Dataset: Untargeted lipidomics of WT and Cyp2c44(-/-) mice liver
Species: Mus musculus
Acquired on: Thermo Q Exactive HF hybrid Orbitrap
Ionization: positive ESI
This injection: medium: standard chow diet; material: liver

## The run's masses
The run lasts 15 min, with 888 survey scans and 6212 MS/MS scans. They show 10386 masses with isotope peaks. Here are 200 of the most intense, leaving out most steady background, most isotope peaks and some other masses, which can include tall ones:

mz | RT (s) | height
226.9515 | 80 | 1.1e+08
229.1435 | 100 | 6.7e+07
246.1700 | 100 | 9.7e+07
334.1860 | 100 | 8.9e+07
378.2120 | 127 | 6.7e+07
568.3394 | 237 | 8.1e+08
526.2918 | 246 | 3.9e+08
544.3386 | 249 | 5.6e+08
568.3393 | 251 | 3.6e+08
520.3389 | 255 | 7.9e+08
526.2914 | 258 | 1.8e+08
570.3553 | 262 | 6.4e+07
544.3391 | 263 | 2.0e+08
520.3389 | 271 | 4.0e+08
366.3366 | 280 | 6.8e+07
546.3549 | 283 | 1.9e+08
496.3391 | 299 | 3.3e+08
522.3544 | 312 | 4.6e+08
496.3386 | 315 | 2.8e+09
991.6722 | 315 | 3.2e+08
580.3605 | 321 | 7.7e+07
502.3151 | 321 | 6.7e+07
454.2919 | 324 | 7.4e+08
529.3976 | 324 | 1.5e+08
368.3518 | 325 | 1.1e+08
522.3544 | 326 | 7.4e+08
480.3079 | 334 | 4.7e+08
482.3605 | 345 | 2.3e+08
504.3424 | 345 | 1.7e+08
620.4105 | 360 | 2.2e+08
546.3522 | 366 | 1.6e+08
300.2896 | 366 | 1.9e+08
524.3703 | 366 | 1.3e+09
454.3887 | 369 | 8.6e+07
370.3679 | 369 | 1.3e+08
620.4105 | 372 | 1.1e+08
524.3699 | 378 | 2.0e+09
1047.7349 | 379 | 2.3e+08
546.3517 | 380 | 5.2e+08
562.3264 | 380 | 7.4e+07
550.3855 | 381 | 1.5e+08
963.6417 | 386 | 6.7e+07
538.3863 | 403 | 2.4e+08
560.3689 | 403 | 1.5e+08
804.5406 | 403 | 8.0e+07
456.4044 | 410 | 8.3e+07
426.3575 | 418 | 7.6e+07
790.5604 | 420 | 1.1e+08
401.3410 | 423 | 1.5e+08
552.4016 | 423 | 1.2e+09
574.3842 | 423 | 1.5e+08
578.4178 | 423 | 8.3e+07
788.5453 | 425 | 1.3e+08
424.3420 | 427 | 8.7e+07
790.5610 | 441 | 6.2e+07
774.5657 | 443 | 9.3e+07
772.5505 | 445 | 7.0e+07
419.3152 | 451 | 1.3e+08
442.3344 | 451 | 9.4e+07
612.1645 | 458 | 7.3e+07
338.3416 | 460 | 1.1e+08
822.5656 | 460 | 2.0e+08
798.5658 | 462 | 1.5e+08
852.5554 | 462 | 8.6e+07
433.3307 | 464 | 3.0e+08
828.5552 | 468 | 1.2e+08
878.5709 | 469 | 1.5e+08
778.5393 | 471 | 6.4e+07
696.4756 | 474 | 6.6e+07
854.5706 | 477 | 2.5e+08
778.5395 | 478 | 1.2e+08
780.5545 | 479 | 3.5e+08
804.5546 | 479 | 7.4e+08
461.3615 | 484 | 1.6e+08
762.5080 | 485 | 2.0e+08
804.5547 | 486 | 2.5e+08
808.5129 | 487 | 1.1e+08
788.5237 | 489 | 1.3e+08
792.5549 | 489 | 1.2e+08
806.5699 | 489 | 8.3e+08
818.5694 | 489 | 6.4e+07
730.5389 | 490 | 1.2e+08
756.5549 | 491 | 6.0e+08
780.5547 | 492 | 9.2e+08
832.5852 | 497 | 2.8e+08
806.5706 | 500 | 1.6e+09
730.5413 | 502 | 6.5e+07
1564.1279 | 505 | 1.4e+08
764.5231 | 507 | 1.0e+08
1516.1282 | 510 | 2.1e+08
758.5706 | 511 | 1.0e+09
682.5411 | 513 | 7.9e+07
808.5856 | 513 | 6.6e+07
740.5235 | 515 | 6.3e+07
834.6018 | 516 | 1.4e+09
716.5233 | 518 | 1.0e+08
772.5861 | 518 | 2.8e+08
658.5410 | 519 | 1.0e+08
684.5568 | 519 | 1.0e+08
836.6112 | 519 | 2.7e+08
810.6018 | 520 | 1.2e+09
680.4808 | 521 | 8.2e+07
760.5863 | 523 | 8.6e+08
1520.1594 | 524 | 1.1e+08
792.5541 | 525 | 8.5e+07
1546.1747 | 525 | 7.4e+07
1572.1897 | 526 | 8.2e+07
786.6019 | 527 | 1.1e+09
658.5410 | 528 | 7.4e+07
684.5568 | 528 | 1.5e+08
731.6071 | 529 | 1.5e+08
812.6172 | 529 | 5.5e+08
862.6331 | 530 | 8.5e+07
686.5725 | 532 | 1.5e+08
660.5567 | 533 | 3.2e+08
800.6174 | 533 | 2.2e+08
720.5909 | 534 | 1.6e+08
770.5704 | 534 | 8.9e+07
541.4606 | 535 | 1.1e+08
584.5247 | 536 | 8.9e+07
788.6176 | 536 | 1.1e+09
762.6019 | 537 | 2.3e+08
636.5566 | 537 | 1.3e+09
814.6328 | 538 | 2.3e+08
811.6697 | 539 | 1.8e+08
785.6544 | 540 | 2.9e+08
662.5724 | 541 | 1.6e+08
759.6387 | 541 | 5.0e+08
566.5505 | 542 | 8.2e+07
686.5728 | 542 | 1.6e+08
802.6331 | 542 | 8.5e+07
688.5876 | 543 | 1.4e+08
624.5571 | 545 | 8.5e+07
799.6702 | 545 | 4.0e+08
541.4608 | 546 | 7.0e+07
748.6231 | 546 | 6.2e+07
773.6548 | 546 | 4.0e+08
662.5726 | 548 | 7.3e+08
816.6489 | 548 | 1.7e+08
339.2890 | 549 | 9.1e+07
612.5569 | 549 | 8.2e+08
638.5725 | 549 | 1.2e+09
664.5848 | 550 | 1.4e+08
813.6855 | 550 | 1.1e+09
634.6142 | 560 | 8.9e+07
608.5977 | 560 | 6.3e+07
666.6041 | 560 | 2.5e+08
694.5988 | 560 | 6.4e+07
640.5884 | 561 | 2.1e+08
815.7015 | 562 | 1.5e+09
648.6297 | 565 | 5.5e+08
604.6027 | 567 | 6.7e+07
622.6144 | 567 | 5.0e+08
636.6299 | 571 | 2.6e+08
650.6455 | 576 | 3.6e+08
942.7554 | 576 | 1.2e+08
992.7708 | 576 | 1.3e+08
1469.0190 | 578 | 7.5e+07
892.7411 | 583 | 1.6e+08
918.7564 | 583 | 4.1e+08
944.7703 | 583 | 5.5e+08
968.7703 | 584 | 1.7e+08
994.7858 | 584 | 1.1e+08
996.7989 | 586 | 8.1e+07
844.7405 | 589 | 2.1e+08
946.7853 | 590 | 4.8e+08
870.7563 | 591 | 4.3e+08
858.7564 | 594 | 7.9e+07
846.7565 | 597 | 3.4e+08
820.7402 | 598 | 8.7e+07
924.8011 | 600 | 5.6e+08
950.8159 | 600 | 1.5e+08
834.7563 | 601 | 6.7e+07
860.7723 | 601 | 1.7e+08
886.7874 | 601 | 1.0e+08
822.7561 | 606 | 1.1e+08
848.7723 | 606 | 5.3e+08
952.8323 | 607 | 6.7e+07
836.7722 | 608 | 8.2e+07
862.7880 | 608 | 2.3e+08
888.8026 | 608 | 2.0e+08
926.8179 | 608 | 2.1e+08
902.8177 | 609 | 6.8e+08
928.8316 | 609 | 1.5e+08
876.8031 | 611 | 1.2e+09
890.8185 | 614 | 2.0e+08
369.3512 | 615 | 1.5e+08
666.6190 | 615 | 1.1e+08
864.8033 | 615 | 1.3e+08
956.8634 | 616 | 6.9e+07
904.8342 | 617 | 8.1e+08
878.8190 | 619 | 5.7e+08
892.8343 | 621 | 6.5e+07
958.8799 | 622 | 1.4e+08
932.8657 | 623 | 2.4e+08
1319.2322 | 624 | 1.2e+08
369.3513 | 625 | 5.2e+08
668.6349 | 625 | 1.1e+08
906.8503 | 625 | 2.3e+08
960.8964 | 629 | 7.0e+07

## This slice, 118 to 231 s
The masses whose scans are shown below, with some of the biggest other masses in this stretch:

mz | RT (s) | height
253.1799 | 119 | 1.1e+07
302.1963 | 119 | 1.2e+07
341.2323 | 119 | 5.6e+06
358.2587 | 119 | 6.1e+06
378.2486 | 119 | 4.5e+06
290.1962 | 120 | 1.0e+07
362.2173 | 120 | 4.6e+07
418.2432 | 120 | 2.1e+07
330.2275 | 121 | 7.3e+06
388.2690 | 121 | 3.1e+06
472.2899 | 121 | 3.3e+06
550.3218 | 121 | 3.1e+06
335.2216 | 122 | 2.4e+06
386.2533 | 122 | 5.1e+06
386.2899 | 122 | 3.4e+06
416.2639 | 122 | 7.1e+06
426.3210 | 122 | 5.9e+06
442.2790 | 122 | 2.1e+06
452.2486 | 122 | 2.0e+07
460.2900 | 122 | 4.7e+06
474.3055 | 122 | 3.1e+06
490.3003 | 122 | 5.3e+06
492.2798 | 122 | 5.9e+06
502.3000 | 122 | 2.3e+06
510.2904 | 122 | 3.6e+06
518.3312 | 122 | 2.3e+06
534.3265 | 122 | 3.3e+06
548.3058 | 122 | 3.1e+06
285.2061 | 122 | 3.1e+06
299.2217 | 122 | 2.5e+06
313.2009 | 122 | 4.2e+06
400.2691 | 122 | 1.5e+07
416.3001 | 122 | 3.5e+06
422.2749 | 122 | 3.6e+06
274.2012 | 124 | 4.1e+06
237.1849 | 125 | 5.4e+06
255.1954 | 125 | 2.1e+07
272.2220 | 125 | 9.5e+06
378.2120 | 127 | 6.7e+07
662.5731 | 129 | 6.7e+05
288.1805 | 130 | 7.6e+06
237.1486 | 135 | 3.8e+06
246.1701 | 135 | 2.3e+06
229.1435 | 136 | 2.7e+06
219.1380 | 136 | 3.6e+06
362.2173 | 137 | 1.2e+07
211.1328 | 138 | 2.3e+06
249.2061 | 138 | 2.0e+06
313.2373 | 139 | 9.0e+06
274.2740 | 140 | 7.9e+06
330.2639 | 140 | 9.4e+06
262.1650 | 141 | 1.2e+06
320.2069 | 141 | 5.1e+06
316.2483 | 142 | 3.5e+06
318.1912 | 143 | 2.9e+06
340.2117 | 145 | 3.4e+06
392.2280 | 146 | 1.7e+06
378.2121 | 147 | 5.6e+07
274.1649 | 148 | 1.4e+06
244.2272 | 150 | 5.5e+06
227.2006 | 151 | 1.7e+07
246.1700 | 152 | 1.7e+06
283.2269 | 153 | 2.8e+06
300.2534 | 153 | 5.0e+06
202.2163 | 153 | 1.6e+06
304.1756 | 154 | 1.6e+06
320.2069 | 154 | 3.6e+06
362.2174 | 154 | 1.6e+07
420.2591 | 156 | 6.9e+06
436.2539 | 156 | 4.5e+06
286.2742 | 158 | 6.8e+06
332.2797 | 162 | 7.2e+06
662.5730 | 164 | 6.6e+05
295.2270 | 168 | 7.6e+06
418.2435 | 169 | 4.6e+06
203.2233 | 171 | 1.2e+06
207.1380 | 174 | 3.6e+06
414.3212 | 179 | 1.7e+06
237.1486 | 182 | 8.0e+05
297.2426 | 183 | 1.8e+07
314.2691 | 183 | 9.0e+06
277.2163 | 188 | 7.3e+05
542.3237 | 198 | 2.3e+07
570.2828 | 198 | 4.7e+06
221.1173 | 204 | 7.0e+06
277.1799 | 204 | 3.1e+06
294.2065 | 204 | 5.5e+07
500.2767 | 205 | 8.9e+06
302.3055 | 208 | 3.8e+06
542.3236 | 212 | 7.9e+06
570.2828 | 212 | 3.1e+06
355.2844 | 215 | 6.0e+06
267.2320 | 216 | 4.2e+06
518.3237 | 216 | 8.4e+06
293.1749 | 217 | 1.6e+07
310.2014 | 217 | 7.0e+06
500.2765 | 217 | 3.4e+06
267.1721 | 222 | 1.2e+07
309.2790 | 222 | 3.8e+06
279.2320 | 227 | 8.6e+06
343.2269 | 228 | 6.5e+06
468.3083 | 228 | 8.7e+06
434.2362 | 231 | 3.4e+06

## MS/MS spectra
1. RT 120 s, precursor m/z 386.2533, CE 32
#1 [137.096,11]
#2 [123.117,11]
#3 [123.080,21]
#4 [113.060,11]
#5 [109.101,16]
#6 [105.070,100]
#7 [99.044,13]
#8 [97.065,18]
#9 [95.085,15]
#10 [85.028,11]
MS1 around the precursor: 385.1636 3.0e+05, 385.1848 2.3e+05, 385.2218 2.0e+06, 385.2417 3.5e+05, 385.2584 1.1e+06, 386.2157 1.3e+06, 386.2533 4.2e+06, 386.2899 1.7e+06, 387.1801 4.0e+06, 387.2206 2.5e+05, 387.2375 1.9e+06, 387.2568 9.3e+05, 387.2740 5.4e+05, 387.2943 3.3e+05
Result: Best ion formula, uncertain: C20H36NO6+.
Fragment ions: 85.028 C4H5O2+ | 95.085 C7H11+ | 97.065 C6H9O+ | 99.044 C5H7O2+ | 105.070 C8H9+ | 109.101 C8H13+ | 113.060 C6H9O2+ | 137.096 C9H13O+

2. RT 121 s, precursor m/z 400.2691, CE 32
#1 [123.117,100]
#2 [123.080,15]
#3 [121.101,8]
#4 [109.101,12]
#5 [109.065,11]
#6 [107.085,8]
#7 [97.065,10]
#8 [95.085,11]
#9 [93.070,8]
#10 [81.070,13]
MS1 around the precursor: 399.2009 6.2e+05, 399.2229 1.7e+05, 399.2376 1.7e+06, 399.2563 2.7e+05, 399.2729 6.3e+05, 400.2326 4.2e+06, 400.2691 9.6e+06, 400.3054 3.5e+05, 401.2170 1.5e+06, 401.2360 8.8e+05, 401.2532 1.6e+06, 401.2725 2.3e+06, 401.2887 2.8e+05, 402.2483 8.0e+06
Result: C21H38NO6+; most likely C21H34O6 as [M+NH4]+. No structure assigned.
Fragment ions: 81.070 C6H9+ | 93.070 C7H9+ | 95.085 C7H11+ | 97.065 C6H9O+ | 107.085 C8H11+ | 109.065 C7H9O+ | 109.101 C8H13+

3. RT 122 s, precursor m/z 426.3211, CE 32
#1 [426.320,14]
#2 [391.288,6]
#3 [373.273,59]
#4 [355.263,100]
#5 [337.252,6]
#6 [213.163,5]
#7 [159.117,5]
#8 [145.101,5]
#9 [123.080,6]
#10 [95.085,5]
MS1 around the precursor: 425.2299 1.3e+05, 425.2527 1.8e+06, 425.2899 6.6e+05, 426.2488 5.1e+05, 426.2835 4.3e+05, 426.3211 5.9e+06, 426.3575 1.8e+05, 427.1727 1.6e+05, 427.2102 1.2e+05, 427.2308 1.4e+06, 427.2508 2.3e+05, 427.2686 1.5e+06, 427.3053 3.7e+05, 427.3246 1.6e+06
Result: [M+NH4]+, C24H40O5, CC(CCC(=O)O)C1CCC2C3C(O)CC4CC(O)CCC4(C)C3CC(O)C12C, cholic acid [level 2].
Fragment ions: 95.085 C7H11+ | 145.101 C11H13+ | 159.117 C12H15+ | 213.163 C16H21+ | 337.252 C24H33O+ | 355.263 C24H35O2+ | 373.273 C24H37O3+ (loss of 2 H2O + NH3) | 426.320 C24H44NO5+ (precursor)

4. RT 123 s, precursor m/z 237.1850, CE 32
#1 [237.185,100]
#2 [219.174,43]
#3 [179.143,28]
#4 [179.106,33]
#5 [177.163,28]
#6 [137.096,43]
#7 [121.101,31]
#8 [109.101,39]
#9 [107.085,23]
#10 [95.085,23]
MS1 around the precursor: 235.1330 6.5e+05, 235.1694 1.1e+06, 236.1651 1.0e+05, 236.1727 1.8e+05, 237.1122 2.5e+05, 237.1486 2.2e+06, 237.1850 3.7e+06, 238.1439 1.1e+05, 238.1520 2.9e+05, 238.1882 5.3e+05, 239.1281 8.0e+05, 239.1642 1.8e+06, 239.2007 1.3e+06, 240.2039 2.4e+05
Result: The ion is C15H25O2+.
Fragment ions: 95.085 C7H11+ | 107.085 C8H11+ | 109.101 C8H13+ | 137.096 C9H13O+ | 177.163 C13H21+ (loss of C2H4O2) | 179.106 C11H15O2+ (loss of C4H10) | 179.143 C12H19O+ (loss of C3H6O) | 219.174 C15H23O+ (loss of H2O) | 237.185 C15H25O2+ (precursor)

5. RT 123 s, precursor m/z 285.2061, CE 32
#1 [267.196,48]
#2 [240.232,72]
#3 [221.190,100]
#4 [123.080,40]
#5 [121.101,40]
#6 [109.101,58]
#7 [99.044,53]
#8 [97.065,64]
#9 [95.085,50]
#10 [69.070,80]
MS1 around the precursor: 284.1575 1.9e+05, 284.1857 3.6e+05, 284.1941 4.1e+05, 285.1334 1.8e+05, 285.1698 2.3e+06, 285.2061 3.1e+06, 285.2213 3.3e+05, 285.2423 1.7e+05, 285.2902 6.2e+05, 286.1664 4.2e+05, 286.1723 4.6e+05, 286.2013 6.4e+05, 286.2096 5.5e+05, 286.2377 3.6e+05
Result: The ion is C16H29O4+.
Fragment ions: 69.070 C5H9+ | 95.085 C7H11+ | 97.065 C6H9O+ | 99.044 C5H7O2+ | 109.101 C8H13+ | 221.190 C15H25O+ (loss of CH2O2 + H2O) | 267.196 C16H27O3+ (loss of H2O)

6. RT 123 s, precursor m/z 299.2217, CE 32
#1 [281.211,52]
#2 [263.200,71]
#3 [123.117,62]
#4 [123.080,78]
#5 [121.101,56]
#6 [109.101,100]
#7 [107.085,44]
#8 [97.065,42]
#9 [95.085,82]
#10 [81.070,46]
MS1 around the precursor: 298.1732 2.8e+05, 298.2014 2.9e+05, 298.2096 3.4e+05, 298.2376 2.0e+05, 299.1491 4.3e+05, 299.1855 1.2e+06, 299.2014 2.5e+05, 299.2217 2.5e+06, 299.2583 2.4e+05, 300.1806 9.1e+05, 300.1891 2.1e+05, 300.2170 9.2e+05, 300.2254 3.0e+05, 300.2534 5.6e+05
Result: C17H31O4+; most likely C17H30O4 as [M+H]+. No structure assigned.
Fragment ions: 81.070 C6H9+ | 95.085 C7H11+ | 97.065 C6H9O+ | 107.085 C8H11+ | 109.101 C8H13+ | 263.200 C17H27O2+ (loss of 2 H2O) | 281.211 C17H29O3+ (loss of H2O)

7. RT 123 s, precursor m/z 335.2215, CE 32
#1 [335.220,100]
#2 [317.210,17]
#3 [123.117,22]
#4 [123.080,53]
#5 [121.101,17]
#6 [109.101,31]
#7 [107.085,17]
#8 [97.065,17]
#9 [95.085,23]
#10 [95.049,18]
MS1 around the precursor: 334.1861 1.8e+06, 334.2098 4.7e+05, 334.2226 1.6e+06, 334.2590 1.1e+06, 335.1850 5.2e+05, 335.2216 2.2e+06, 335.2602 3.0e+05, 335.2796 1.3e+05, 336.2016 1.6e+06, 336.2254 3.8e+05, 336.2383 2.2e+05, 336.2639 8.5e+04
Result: The ion is C20H31O4+.
Fragment ions: 95.049 C6H7O+ | 95.085 C7H11+ | 97.065 C6H9O+ | 107.085 C8H11+ | 109.101 C8H13+ | 317.210 C20H29O3+ (loss of H2O) | 335.220 C20H31O4+ (precursor)

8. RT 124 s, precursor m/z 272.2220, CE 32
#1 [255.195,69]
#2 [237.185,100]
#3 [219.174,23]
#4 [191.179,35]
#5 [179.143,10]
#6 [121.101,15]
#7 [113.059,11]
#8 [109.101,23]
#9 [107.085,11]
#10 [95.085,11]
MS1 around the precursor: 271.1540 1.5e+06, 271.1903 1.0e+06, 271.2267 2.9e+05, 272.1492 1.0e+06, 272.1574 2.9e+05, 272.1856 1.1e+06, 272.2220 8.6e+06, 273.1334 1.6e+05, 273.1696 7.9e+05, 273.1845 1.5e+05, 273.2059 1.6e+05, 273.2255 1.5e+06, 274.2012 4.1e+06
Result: The ion is C15H30NO3+.
Fragment ions: 95.085 C7H11+ | 107.085 C8H11+ | 109.101 C8H13+ | 113.059 C6H9O2+ | 179.143 C12H19O+ | 191.179 C14H23+ | 219.174 C15H23O+ (loss of 2 H2O + NH3) | 237.185 C15H25O2+ (loss of H2O + NH3) | 255.195 C15H27O3+ (loss of NH3)

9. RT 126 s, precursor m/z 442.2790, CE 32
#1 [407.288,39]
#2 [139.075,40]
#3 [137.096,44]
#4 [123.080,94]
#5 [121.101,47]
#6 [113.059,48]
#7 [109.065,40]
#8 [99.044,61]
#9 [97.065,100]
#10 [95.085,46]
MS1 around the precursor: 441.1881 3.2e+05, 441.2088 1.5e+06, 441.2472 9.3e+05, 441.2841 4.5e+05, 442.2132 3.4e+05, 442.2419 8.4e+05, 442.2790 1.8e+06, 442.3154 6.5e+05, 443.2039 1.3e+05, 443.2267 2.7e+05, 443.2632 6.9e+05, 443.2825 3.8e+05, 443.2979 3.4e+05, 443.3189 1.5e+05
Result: Best ion formula, uncertain: C23H40NO7+. Another ion of the same compound would help confirm this. The spectrum may be mixed.
Fragment ions: 95.085 C7H11+ | 97.065 C6H9O+ | 99.044 C5H7O2+ | 109.065 C7H9O+ | 113.059 C6H9O2+ | 137.096 C9H13O+ | 139.075 C8H11O2+

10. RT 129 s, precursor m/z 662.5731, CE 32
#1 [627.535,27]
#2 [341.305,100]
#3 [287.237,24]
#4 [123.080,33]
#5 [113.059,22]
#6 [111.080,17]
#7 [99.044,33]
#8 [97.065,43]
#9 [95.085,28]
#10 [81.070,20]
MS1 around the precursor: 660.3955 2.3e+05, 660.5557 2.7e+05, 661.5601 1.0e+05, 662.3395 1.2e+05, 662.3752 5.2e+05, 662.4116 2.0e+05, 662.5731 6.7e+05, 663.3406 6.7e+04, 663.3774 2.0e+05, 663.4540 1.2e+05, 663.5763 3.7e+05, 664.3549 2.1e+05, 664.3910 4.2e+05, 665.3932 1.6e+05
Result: Best ion formula, uncertain: C41H76NO5+. The spectrum may be mixed.
Fragment ions: 81.070 C6H9+ | 95.085 C7H11+ | 97.065 C6H9O+ | 99.044 C5H7O2+ | 111.080 C7H11O+ | 113.059 C6H9O2+ | 287.237 C20H31O+ | 341.305 C21H41O3+ | 627.535 C41H71O4+ (loss of H2O + NH3)

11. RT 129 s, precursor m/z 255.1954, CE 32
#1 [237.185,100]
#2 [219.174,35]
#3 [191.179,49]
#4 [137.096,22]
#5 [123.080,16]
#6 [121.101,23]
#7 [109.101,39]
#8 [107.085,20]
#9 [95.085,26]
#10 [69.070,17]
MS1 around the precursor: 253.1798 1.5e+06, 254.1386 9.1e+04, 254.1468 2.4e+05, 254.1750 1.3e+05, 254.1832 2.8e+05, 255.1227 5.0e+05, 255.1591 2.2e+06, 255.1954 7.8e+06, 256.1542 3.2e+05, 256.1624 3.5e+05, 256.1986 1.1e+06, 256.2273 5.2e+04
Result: Appears at about the same time as scan 8, and the two masses fit one molecule, C15H26O3, as [M+NH4]+ there and [M+H]+ here. The ion is then C15H27O3+.
Fragment ions: 69.070 C5H9+ | 95.085 C7H11+ | 107.085 C8H11+ | 109.101 C8H13+ | 137.096 C9H13O+ | 191.179 C14H23+ (loss of CH2O2 + H2O) | 219.174 C15H23O+ (loss of 2 H2O) | 237.185 C15H25O2+ (loss of H2O)

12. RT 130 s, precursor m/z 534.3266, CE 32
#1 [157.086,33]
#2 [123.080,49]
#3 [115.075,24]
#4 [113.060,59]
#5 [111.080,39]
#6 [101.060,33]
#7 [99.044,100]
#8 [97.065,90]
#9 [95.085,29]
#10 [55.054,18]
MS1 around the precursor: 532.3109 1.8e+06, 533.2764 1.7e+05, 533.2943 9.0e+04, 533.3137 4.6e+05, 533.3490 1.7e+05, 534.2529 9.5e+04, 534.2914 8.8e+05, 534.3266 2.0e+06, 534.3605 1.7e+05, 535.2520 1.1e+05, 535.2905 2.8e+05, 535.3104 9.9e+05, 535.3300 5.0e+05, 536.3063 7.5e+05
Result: Tentative formulas, best first: C26H48NO10+ 0.54. Under C26H48NO10+: assigned product ions: 157.086 C8H13O3+, 115.075 C6H11O2+, 113.060 C6H9O2+, 111.080 C7H11O+, 101.060 C5H9O2+, 99.044 C5H7O2+, 97.065 C6H9O+, 95.085 C7H11+, 55.054 C4H7+. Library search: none.

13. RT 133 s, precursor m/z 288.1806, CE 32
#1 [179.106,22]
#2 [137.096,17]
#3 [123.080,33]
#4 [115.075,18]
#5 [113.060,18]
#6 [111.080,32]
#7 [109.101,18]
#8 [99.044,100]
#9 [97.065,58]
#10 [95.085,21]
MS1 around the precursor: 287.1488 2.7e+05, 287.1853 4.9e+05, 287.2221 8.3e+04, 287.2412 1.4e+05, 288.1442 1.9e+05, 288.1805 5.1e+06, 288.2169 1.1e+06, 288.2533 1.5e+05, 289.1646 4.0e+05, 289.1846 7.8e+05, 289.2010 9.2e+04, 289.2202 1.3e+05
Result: Best ion formula, uncertain: C14H26NO5+.
Fragment ions: 95.085 C7H11+ | 97.065 C6H9O+ | 99.044 C5H7O2+ | 109.101 C8H13+ | 111.080 C7H11O+ | 113.060 C6H9O2+ | 115.075 C6H11O2+ | 137.096 C9H13O+ | 179.106 C11H15O2+

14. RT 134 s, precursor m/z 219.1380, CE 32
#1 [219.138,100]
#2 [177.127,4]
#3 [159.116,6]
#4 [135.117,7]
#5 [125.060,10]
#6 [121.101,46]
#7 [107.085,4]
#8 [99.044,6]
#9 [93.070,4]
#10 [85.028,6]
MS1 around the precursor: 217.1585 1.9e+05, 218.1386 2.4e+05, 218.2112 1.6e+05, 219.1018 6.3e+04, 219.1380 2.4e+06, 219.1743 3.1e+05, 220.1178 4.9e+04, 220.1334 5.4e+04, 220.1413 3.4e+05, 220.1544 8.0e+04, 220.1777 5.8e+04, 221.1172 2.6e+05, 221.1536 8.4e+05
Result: The ion is C14H19O2+.
Fragment ions: 85.028 C4H5O2+ | 93.070 C7H9+ | 99.044 C5H7O2+ | 107.085 C8H11+ | 125.060 C7H9O2+ (loss of C7H10) | 135.117 C10H15+ (loss of C4H4O2) | 159.116 C12H15+ (loss of C2H4O2) | 177.127 C12H17O+ (loss of C2H2O) | 219.138 C14H19O2+ (precursor)

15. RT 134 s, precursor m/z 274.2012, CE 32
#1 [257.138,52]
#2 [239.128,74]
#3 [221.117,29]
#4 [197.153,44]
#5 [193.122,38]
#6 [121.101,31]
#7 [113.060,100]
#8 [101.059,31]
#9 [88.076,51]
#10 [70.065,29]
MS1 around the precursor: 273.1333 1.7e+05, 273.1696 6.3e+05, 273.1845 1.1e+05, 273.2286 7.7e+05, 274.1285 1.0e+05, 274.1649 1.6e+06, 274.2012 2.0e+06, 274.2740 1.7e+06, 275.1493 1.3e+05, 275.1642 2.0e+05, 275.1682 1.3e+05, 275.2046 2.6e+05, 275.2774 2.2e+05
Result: The ion is C14H28NO4+.
Fragment ions: 101.059 C5H9O2+ | 113.060 C6H9O2+ | 193.122 C12H17O2+ | 197.153 C12H21O2+ (loss of C2H7NO2)

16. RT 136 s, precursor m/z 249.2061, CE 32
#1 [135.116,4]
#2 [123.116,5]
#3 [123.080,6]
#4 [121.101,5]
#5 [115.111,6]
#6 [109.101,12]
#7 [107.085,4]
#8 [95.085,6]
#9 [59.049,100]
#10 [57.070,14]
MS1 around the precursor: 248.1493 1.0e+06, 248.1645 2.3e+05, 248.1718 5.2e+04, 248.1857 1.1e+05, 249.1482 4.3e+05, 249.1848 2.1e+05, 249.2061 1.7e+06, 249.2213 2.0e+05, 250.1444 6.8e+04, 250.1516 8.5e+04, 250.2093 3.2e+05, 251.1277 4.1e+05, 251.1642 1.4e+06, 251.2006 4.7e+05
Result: C13H29O4+; most likely C13H28O4 as [M+H]+. No structure assigned.
Fragment ions: 57.070 C4H9+ | 59.049 C3H7O+ | 95.085 C7H11+ | 107.085 C8H11+ | 109.101 C8H13+ | 115.111 C7H15O+ | 135.116 C10H15+
Ranked candidates for C13H28O4 [M+H]+: 2-[2-(2-butoxypropoxy)propoxy]propan-1-ol, CCCCOC(C)COC(C)COC(C)CO, p=6% | 3-[3-(3-butoxypropoxy)propoxy]propan-1-ol, CCCCOCCCOCCCOCCCO, p=6% | not listed, p=88%

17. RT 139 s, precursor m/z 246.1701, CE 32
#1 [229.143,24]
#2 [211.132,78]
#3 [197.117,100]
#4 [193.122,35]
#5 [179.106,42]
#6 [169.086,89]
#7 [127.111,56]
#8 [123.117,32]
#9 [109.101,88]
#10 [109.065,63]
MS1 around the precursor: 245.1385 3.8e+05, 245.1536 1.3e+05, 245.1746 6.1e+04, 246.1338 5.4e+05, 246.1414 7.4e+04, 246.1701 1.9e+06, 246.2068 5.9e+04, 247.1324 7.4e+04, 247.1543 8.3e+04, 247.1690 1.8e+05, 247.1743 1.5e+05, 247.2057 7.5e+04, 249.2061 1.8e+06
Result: The ion is C12H24NO4+.
Fragment ions: 109.065 C7H9O+ | 109.101 C8H13+ | 127.111 C8H15O+ | 169.086 C9H13O3+ | 179.106 C11H15O2+ | 193.122 C12H17O2+ (loss of 2 H2O + NH3) | 197.117 C11H17O3+ | 211.132 C12H19O3+ (loss of H2O + NH3) | 229.143 C12H21O4+ (loss of NH3)

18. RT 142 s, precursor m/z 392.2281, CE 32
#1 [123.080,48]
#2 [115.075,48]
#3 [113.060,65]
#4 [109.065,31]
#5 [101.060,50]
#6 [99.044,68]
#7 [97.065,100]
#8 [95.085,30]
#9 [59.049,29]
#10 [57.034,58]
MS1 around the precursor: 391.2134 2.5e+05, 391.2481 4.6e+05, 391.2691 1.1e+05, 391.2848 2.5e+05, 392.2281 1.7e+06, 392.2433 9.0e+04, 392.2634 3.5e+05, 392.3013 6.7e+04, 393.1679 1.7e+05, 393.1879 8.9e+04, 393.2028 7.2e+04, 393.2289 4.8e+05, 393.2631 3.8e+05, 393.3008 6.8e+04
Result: C18H34NO8+; most likely C18H30O8 as [M+NH4]+. No structure assigned.
Fragment ions: 57.034 C3H5O+ | 59.049 C3H7O+ | 95.085 C7H11+ | 97.065 C6H9O+ | 99.044 C5H7O2+ | 101.060 C5H9O2+ | 109.065 C7H9O+ | 113.060 C6H9O2+ | 115.075 C6H11O2+

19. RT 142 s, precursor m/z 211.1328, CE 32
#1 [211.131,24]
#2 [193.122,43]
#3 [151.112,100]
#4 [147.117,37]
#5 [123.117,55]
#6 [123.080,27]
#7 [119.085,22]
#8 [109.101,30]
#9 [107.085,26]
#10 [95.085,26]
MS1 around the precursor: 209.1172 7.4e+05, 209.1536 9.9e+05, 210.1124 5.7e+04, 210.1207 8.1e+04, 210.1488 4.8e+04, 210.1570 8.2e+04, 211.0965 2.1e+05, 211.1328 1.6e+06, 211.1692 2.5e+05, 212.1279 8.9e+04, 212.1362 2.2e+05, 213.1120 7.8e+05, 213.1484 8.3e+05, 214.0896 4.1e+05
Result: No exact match. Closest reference: 2-(6-hydroxy-6-methyloctyl)-2H-furan-5-one, CCC(C)(O)CCCCCC1C=CC(=O)O1 ([M+H-H2O]+ 209.1536), shifted by +1.9793 (+O -CH2). Ion formula C12H19O3+. The scaffold is a hypothesis.
Fragment ions: 95.085 C7H11+ | 107.085 C8H11+ | 109.101 C8H13+ | 119.085 C9H11+ (loss of C3H8O3) | 147.117 C11H15+ (loss of CH2O2 + H2O) | 151.112 C10H15O+ (loss of C2H4O2) | 193.122 C12H17O2+ (loss of H2O) | 211.131 C12H19O3+ (precursor)

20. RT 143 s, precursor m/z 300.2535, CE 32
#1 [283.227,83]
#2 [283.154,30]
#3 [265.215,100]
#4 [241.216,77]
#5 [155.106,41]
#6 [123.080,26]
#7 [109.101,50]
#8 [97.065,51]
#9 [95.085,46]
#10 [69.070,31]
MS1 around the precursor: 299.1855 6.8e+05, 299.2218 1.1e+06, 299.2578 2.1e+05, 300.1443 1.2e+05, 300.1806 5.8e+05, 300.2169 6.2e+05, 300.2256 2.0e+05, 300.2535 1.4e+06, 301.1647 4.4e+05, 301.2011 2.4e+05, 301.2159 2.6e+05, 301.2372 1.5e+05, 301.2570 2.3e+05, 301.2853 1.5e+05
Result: C17H34NO3+; most likely C17H30O3 as [M+NH4]+. No structure assigned.
Fragment ions: 69.070 C5H9+ | 95.085 C7H11+ | 97.065 C6H9O+ | 109.101 C8H13+ | 155.106 C9H15O2+ | 241.216 C15H29O2+ (loss of C2H5NO) | 265.215 C17H29O2+ (loss of H2O + NH3) | 283.227 C17H31O3+ (loss of NH3)

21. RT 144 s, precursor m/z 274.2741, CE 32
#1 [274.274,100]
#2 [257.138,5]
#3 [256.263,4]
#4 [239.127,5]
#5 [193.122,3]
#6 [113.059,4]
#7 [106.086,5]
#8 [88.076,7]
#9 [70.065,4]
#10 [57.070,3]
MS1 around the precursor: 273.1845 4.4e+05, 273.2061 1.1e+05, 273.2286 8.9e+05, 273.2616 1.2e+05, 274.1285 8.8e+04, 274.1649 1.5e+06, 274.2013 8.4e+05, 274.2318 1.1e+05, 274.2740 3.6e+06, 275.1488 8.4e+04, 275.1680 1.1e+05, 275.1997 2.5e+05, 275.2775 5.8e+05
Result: The ion is C16H36NO2+.
Fragment ions: 57.070 C4H9+ | 70.065 C4H8N+ | 88.076 C4H10NO+ | 106.086 C4H12NO2+ | 256.263 C16H34NO+ (loss of H2O) | 274.274 C16H36NO2+ (precursor)

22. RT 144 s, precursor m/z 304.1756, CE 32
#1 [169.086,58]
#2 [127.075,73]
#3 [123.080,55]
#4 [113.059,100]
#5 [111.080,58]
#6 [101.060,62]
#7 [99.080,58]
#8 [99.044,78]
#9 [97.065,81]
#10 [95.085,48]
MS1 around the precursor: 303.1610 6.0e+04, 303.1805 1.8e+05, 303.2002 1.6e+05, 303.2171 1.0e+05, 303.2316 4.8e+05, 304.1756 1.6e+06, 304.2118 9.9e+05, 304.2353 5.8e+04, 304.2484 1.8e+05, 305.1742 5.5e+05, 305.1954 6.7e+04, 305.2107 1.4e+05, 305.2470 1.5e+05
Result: C14H26NO6+; most likely C14H22O6 as [M+NH4]+. No structure assigned.
Fragment ions: 95.085 C7H11+ | 97.065 C6H9O+ | 99.044 C5H7O2+ | 99.080 C6H11O+ | 101.060 C5H9O2+ | 111.080 C7H11O+ | 113.059 C6H9O2+ | 127.075 C7H11O2+ | 169.086 C9H13O3+

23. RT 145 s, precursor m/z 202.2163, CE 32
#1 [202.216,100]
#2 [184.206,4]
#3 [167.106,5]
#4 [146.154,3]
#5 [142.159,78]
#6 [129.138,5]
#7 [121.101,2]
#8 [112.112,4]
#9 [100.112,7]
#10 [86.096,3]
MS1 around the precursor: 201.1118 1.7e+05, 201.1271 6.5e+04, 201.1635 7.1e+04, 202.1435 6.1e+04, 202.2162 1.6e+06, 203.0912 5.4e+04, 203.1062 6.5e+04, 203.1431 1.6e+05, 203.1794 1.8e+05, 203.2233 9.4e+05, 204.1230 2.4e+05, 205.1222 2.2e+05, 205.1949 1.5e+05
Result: C12H28NO+; most likely C12H27NO as [M+H]+. No structure assigned.
Fragment ions: 100.112 C6H14N+ | 142.159 C9H20N+ (loss of C3H8O) | 184.206 C12H26N+ (loss of H2O) | 202.216 C12H28NO+ (precursor)
Ranked candidates for C12H27NO [M+H]+: 4-(dibutylamino)butan-2-ol, CCCCN(CCCC)CCC(C)O (in silico), p=16% | not listed, p=84%

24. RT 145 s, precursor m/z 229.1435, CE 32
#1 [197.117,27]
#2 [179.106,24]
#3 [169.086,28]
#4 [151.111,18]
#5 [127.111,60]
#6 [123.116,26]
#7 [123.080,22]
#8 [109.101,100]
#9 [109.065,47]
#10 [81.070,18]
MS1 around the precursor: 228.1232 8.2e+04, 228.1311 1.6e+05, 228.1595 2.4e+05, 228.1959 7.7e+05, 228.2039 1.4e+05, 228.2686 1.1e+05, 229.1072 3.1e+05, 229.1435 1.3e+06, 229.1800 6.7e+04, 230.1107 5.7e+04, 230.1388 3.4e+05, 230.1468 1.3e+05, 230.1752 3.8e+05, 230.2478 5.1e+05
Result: The ion is C12H21O4+.
Fragment ions: 81.070 C6H9+ | 109.065 C7H9O+ | 109.101 C8H13+ | 127.111 C8H15O+ | 151.111 C10H15O+ (loss of C2H6O3) | 169.086 C9H13O3+ (loss of C3H8O) | 179.106 C11H15O2+ | 197.117 C11H17O3+ (loss of CH4O)

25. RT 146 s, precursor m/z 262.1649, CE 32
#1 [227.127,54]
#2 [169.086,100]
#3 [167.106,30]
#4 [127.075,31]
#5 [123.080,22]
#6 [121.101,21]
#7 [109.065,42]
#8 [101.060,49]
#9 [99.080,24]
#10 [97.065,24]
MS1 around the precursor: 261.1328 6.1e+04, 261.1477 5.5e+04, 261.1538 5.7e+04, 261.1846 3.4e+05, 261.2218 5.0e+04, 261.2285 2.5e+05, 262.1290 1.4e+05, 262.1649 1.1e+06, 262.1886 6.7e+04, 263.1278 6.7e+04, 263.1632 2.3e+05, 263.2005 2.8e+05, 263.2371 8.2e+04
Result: The ion is C12H24NO5+.
Fragment ions: 97.065 C6H9O+ | 99.080 C6H11O+ | 101.060 C5H9O2+ | 109.065 C7H9O+ | 127.075 C7H11O2+ | 167.106 C10H15O2+ | 169.086 C9H13O3+ | 227.127 C12H19O4+ (loss of H2O + NH3)

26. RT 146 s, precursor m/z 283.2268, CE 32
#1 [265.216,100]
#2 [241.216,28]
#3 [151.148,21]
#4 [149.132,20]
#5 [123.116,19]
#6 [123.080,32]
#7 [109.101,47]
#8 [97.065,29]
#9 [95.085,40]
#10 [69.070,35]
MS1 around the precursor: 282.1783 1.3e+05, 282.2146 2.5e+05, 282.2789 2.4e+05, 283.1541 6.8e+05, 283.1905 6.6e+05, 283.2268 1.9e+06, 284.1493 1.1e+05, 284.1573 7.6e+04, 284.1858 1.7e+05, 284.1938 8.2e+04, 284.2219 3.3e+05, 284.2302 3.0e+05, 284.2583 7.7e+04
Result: Comes out with scan 20, and the two masses fit one molecule, C17H30O3, as [M+NH4]+ there and [M+H]+ here. That would make the ion C17H31O3+.
Fragment ions: 69.070 C5H9+ | 95.085 C7H11+ | 97.065 C6H9O+ | 109.101 C8H13+ | 149.132 C11H17+ | 151.148 C11H19+ | 241.216 C15H29O2+ (loss of C2H2O) | 265.216 C17H29O2+ (loss of H2O)

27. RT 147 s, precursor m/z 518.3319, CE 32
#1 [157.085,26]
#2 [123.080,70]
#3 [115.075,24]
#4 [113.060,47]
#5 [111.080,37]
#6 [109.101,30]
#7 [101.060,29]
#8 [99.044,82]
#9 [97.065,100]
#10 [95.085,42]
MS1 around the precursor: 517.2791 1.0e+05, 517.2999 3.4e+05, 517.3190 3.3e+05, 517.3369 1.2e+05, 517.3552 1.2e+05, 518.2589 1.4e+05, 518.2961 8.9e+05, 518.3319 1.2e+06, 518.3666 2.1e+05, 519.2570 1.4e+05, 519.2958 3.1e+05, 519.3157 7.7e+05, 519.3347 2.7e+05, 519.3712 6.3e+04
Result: Tentative formulas, best first: C26H48NO9+ 0.60. Under C26H48NO9+: fragment formulas: 157.085 C8H13O3+, 115.075 C6H11O2+, 113.060 C6H9O2+, 111.080 C7H11O+, 109.101 C8H13+, 101.060 C5H9O2+, 99.044 C5H7O2+, 97.065 C6H9O+, 95.085 C7H11+. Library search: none. The spectrum may be mixed.

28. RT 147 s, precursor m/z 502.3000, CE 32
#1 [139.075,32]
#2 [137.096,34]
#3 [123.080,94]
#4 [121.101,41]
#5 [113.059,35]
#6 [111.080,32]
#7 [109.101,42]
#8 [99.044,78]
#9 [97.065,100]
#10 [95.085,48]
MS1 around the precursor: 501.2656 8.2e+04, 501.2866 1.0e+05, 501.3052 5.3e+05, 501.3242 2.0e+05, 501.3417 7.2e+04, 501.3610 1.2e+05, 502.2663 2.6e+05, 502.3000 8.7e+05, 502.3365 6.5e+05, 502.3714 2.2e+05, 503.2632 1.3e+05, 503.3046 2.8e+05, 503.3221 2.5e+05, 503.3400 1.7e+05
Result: Small ions: 109.101 C8H13+, 95.085 C7H11+. Tentative formulas, best first: C25H44NO9+ 0.50. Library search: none. The spectrum may be mixed.

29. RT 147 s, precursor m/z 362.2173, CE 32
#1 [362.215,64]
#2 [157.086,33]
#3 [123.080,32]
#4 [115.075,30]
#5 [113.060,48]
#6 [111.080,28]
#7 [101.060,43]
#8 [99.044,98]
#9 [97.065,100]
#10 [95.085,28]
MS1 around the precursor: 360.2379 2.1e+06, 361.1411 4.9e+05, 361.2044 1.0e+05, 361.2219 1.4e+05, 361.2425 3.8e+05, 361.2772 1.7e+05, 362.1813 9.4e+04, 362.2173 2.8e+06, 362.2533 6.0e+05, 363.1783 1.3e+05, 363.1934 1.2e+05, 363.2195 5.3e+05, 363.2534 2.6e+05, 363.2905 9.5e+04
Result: Best ion formula, uncertain: C17H32NO7+.
Fragment ions: 95.085 C7H11+ | 97.065 C6H9O+ | 99.044 C5H7O2+ | 101.060 C5H9O2+ | 111.080 C7H11O+ | 113.060 C6H9O2+ | 115.075 C6H11O2+ | 157.086 C8H13O3+ | 362.215 C17H32NO7+ (precursor)

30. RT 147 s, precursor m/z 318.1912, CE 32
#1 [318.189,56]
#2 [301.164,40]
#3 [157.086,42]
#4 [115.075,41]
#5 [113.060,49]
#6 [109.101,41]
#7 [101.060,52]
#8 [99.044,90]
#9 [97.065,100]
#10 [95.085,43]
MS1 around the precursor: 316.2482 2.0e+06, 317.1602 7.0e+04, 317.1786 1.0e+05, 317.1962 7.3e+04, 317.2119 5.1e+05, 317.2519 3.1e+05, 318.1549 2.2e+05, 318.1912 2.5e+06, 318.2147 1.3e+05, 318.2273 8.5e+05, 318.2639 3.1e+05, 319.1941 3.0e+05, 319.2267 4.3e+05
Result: The ion is C15H28NO6+.
Fragment ions: 95.085 C7H11+ | 97.065 C6H9O+ | 99.044 C5H7O2+ | 101.060 C5H9O2+ | 109.101 C8H13+ | 113.060 C6H9O2+ | 115.075 C6H11O2+ | 157.086 C8H13O3+ | 301.164 C15H25O6+ (loss of NH3) | 318.189 C15H28NO6+ (precursor)

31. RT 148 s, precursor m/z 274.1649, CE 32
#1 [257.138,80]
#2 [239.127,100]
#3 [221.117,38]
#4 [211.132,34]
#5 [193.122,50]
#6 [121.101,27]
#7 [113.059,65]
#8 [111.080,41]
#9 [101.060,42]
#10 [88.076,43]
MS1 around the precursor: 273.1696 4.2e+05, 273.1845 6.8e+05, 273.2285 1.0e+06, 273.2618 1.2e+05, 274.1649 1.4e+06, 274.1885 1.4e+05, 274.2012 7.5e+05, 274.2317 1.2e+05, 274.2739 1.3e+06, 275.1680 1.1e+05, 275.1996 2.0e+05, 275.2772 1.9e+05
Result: The ion is C13H24NO5+.
Fragment ions: 101.060 C5H9O2+ | 111.080 C7H11O+ | 113.059 C6H9O2+ | 193.122 C12H17O2+ | 211.132 C12H19O3+ (loss of CH5NO2) | 221.117 C13H17O3+ (loss of 2 H2O + NH3) | 239.127 C13H19O4+ (loss of H2O + NH3) | 257.138 C13H21O5+ (loss of NH3)

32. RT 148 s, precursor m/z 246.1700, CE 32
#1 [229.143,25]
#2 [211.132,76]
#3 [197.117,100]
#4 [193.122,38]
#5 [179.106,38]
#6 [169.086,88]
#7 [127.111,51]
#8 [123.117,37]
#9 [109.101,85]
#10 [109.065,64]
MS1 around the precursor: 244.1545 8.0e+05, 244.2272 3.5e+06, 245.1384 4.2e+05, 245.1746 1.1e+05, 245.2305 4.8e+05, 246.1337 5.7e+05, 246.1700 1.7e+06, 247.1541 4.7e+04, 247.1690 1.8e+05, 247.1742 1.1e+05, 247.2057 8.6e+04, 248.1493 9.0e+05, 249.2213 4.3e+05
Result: The ion is C12H24NO4+.
Fragment ions: 109.065 C7H9O+ | 109.101 C8H13+ | 127.111 C8H15O+ | 169.086 C9H13O3+ | 179.106 C11H15O2+ | 193.122 C12H17O2+ (loss of 2 H2O + NH3) | 197.117 C11H17O3+ | 211.132 C12H19O3+ (loss of H2O + NH3) | 229.143 C12H21O4+ (loss of NH3)

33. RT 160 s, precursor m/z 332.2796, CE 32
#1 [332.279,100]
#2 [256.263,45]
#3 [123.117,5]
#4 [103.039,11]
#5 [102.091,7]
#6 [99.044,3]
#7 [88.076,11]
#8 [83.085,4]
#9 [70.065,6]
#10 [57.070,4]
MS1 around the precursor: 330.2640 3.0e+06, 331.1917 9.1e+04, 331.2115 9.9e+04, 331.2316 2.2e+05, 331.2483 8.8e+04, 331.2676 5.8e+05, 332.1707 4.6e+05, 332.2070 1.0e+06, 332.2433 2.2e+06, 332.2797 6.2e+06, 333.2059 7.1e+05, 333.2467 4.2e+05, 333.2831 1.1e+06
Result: Best ion formula, uncertain: C18H38NO4+.
Fragment ions: 57.070 C4H9+ | 70.065 C4H8N+ | 83.085 C6H11+ | 88.076 C4H10NO+ | 99.044 C5H7O2+ | 102.091 C5H12NO+ | 103.039 C4H7O3+ | 256.263 C16H34NO+ (loss of C2H4O3) | 332.279 C18H38NO4+ (precursor)

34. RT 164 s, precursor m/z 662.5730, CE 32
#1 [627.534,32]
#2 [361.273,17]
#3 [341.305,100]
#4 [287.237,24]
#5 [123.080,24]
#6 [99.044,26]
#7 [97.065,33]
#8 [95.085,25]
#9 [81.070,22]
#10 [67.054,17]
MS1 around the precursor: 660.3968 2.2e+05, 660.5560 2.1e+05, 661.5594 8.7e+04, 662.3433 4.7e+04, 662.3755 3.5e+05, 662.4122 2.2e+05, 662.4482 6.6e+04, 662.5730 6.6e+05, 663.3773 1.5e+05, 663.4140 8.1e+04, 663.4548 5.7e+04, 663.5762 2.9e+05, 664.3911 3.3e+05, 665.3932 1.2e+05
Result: C41H76NO5+; most likely C41H72O5 as [M+NH4]+. No structure assigned. The spectrum may be mixed.
Fragment ions: 67.054 C5H7+ | 81.070 C6H9+ | 95.085 C7H11+ | 97.065 C6H9O+ | 99.044 C5H7O2+ | 287.237 C20H31O+ | 341.305 C21H41O3+ | 361.273 C23H37O3+ | 627.534 C41H71O4+ (loss of H2O + NH3)

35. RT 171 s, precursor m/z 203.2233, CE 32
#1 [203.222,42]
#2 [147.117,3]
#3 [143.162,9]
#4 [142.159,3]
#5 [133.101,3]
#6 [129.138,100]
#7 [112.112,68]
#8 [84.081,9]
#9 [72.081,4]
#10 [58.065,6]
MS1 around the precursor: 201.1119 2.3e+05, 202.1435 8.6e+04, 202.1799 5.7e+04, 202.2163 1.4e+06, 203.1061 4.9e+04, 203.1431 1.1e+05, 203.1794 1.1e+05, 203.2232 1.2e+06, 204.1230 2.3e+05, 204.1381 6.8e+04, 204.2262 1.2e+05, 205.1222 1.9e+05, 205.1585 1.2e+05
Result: C10H27N4+; most likely C10H26N4 as [M+H]+. No structure assigned.
Fragment ions: 58.065 C3H8N+ | 84.081 C5H10N+ | 129.138 C7H17N2+ (loss of C3H10N2) | 203.222 C10H27N4+ (precursor)

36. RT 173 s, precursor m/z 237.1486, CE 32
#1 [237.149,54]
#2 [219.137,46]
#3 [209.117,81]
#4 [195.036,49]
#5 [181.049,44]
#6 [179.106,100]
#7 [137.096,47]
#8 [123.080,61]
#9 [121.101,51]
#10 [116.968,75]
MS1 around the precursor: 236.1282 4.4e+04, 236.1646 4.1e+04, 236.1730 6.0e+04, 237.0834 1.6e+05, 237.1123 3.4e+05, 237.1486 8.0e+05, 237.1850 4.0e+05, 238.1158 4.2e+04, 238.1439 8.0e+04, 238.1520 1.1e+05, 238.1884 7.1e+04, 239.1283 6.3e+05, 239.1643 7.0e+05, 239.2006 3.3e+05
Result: C14H21O3+; most likely C14H20O3 as [M+H]+. No structure assigned. The spectrum may be mixed.
Fragment ions: 137.096 C9H13O+ | 179.106 C11H15O2+ (loss of C3H6O) | 209.117 C12H17O3+ (loss of C2H4) | 219.137 C14H19O2+ (loss of H2O) | 237.149 C14H21O3+ (precursor)

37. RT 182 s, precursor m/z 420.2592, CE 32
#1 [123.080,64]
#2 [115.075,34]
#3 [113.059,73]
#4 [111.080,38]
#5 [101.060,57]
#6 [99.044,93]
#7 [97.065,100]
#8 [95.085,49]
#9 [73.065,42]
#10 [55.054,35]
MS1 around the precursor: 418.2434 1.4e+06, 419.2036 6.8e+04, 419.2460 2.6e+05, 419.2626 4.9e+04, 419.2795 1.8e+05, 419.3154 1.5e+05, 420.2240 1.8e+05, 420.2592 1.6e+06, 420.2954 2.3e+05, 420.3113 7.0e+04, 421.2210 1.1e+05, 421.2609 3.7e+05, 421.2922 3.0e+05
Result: Tentative formulas, best first: C20H38NO8+ 0.74; C24H38NO3S+ 0.10. Under C20H38NO8+: fragment formulas: 115.075 C6H11O2+, 113.059 C6H9O2+, 111.080 C7H11O+, 101.060 C5H9O2+, 99.044 C5H7O2+, 97.065 C6H9O+, 95.085 C7H11+, 73.065 C4H9O+, 55.054 C4H7+. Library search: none. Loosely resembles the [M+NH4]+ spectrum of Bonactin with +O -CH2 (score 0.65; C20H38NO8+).

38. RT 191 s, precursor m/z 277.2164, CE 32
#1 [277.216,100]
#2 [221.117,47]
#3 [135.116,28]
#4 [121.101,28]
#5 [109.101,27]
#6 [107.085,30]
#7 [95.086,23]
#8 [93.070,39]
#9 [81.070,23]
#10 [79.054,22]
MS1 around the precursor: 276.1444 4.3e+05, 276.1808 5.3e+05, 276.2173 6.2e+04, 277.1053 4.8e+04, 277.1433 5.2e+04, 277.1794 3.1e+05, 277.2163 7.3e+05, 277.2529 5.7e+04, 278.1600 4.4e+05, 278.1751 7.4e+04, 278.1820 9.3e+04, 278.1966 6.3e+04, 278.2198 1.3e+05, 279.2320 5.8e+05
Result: The ion is C18H29O2+.
Fragment ions: 79.054 C6H7+ | 81.070 C6H9+ | 93.070 C7H9+ | 95.086 C7H11+ | 107.085 C8H11+ | 109.101 C8H13+ | 135.116 C10H15+ | 277.216 C18H29O2+ (precursor)

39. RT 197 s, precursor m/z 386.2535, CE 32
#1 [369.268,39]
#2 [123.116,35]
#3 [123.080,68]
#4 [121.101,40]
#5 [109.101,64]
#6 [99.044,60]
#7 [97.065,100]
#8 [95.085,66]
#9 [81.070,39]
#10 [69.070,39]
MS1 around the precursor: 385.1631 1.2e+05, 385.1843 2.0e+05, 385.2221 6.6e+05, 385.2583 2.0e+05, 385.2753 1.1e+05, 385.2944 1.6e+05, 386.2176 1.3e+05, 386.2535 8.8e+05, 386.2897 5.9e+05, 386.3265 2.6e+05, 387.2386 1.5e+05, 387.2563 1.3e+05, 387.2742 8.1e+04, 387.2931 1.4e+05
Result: Best ion formula, uncertain: C20H36NO6+. The spectrum may be mixed.
Fragment ions: 69.070 C5H9+ | 81.070 C6H9+ | 95.085 C7H11+ | 97.065 C6H9O+ | 99.044 C5H7O2+ | 109.101 C8H13+

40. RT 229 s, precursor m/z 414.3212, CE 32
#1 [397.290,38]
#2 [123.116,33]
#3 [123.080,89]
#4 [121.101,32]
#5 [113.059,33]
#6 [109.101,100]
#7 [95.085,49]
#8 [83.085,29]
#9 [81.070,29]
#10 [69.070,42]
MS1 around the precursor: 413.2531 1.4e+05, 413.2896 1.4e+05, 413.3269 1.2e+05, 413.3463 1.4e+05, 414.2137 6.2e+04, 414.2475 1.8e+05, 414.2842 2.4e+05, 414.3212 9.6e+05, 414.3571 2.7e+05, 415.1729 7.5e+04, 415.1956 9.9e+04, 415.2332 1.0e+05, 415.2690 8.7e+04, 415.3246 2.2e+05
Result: C23H44NO5+; most likely C23H40O5 as [M+NH4]+. No structure assigned.
Fragment ions: 69.070 C5H9+ | 81.070 C6H9+ | 83.085 C6H11+ | 95.085 C7H11+ | 109.101 C8H13+ | 113.059 C6H9O2+

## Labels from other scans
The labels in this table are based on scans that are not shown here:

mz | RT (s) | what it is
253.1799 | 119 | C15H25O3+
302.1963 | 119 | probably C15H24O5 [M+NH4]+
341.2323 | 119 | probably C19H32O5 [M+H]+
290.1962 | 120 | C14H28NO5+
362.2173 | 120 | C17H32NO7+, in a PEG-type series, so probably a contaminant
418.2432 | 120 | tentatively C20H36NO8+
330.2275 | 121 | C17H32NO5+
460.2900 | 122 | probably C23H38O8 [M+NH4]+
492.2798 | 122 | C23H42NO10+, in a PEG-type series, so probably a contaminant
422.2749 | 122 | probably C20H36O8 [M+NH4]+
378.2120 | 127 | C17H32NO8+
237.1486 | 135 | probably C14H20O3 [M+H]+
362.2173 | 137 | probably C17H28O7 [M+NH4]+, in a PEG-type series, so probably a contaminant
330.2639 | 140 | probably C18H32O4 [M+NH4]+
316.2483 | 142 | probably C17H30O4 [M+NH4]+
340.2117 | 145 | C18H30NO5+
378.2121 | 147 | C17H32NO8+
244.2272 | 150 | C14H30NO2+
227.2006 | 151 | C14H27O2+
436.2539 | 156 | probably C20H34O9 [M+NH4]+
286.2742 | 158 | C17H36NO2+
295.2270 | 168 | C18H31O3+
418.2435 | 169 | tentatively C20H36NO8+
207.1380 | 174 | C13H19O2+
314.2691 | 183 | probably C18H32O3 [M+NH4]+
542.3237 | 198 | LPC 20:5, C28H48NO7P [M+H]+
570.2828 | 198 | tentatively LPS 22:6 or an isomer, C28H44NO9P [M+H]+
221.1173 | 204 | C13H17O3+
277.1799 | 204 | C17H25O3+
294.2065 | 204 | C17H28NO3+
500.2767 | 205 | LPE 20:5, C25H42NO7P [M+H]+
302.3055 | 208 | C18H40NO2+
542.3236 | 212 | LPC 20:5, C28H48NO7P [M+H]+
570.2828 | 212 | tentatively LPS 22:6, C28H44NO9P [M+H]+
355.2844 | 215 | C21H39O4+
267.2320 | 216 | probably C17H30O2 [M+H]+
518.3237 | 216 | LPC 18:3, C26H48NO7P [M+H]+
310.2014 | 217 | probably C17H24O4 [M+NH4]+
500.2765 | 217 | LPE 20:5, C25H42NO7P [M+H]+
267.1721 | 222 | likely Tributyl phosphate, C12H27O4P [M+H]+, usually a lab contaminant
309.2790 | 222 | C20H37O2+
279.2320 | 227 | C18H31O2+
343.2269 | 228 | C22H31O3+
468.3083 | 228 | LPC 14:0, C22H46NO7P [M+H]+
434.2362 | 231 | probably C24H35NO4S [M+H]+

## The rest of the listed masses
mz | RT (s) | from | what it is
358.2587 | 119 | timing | probably [M+NH4]+ of the molecule that gives 341.2323 (C19H32O5)
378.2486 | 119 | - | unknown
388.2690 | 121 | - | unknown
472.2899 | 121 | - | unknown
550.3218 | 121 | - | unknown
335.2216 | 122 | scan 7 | C20H31O4+
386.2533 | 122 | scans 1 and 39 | tentatively C20H36NO6+
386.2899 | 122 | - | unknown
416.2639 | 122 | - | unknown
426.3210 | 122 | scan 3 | putatively cholic acid, C24H40O5 [M+NH4]+
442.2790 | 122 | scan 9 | tentatively C23H40NO7+ (the spectrum may be mixed)
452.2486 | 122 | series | likely an ethoxylated polymer, one of a series 44.026 Da apart in neutral mass
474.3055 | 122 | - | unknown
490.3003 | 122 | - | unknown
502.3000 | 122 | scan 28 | unknown
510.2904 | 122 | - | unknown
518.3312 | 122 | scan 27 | unknown
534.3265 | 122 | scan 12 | unknown
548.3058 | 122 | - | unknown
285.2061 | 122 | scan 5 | C16H29O4+
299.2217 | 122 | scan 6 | probably C17H30O4 [M+H]+
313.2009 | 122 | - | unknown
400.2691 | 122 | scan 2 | probably C21H34O6 [M+NH4]+
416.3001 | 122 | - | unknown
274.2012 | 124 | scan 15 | C14H28NO4+
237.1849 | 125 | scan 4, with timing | probably [M+H-H2O]+ of the molecule that gives 255.1954 (C15H26O3)
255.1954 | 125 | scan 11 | C15H27O3+, which with 272.2220 and 237.1849 fits [M+H]+ of C15H26O3
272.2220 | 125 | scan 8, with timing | probably [M+NH4]+ of the molecule that gives 255.1954 (C15H26O3)
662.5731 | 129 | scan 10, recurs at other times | tentatively C41H76NO5+ (the spectrum may be mixed) (perhaps background, or a peak's tail)
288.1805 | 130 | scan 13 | tentatively C14H26NO5+
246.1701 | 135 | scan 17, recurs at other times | C12H24NO4+ (perhaps background, or a peak's tail)
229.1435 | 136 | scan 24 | C12H21O4+
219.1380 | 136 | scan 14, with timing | probably [M+H-H2O]+ of the molecule that gives 237.1486 (C14H20O3)
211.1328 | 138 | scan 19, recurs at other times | C12H19O3+ (perhaps background, or a peak's tail)
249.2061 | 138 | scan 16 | probably C13H28O4 [M+H]+
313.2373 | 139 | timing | probably [M+H]+ of the molecule that gives 330.2639 (C18H32O4)
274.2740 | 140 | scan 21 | C16H36NO2+
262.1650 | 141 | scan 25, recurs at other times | C12H24NO5+ (perhaps background, or a peak's tail)
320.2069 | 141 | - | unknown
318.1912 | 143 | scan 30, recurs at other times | C15H28NO6+ (perhaps background, or a peak's tail)
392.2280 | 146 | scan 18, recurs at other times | probably C18H30O8 [M+NH4]+ (perhaps background, or a peak's tail)
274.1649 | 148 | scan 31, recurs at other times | C13H24NO5+ (perhaps background, or a peak's tail)
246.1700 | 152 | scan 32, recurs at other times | C12H24NO4+ (perhaps background, or a peak's tail)
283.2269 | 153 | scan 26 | C17H31O3+
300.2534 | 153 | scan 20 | probably C17H30O3 [M+NH4]+
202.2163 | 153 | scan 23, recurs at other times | probably C12H27NO [M+H]+ (perhaps background, or a peak's tail)
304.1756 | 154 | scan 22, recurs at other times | probably C14H22O6 [M+NH4]+ (perhaps background, or a peak's tail)
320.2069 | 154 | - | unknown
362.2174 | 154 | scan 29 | tentatively C17H32NO7+
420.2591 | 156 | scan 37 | unknown
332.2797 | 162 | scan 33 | tentatively C18H38NO4+
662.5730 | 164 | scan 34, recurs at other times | probably C41H72O5 [M+NH4]+ (the spectrum may be mixed) (perhaps background, or a peak's tail)
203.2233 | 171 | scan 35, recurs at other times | probably C10H26N4 [M+H]+ (perhaps background, or a peak's tail)
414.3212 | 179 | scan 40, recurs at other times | probably C23H40O5 [M+NH4]+ (perhaps background, or a peak's tail)
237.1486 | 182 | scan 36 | probably C14H20O3 [M+H]+ (the spectrum may be mixed)
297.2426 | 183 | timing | probably [M+H]+ of the molecule that gives 314.2691 (C18H32O3)
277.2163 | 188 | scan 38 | C18H29O2+
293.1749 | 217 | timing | probably [M+H]+ of the molecule that gives 310.2014 (C17H24O4)

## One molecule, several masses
- At 119 s, 2 masses probably come from one molecule, C19H32O5: 341.2323 [M+H]+ and 358.2587 [M+NH4]+.
- At 125 s, 3 masses probably come from one molecule, C15H26O3: 255.1954 [M+H]+, 272.2220 [M+NH4]+ and 237.1849 [M+H-H2O]+.
- At 135 s, 2 masses probably come from one molecule, C14H20O3: 237.1486 [M+H]+ and 219.1380 [M+H-H2O]+.
- At 140 s, 2 masses probably come from one molecule, C18H32O4: 330.2639 [M+NH4]+ and 313.2373 [M+H]+.
- At 183 s, 2 masses probably come from one molecule, C18H32O3: 314.2691 [M+NH4]+ and 297.2426 [M+H]+.
- At 217 s, 2 masses probably come from one molecule, C17H24O4: 310.2014 [M+NH4]+ and 293.1749 [M+H]+.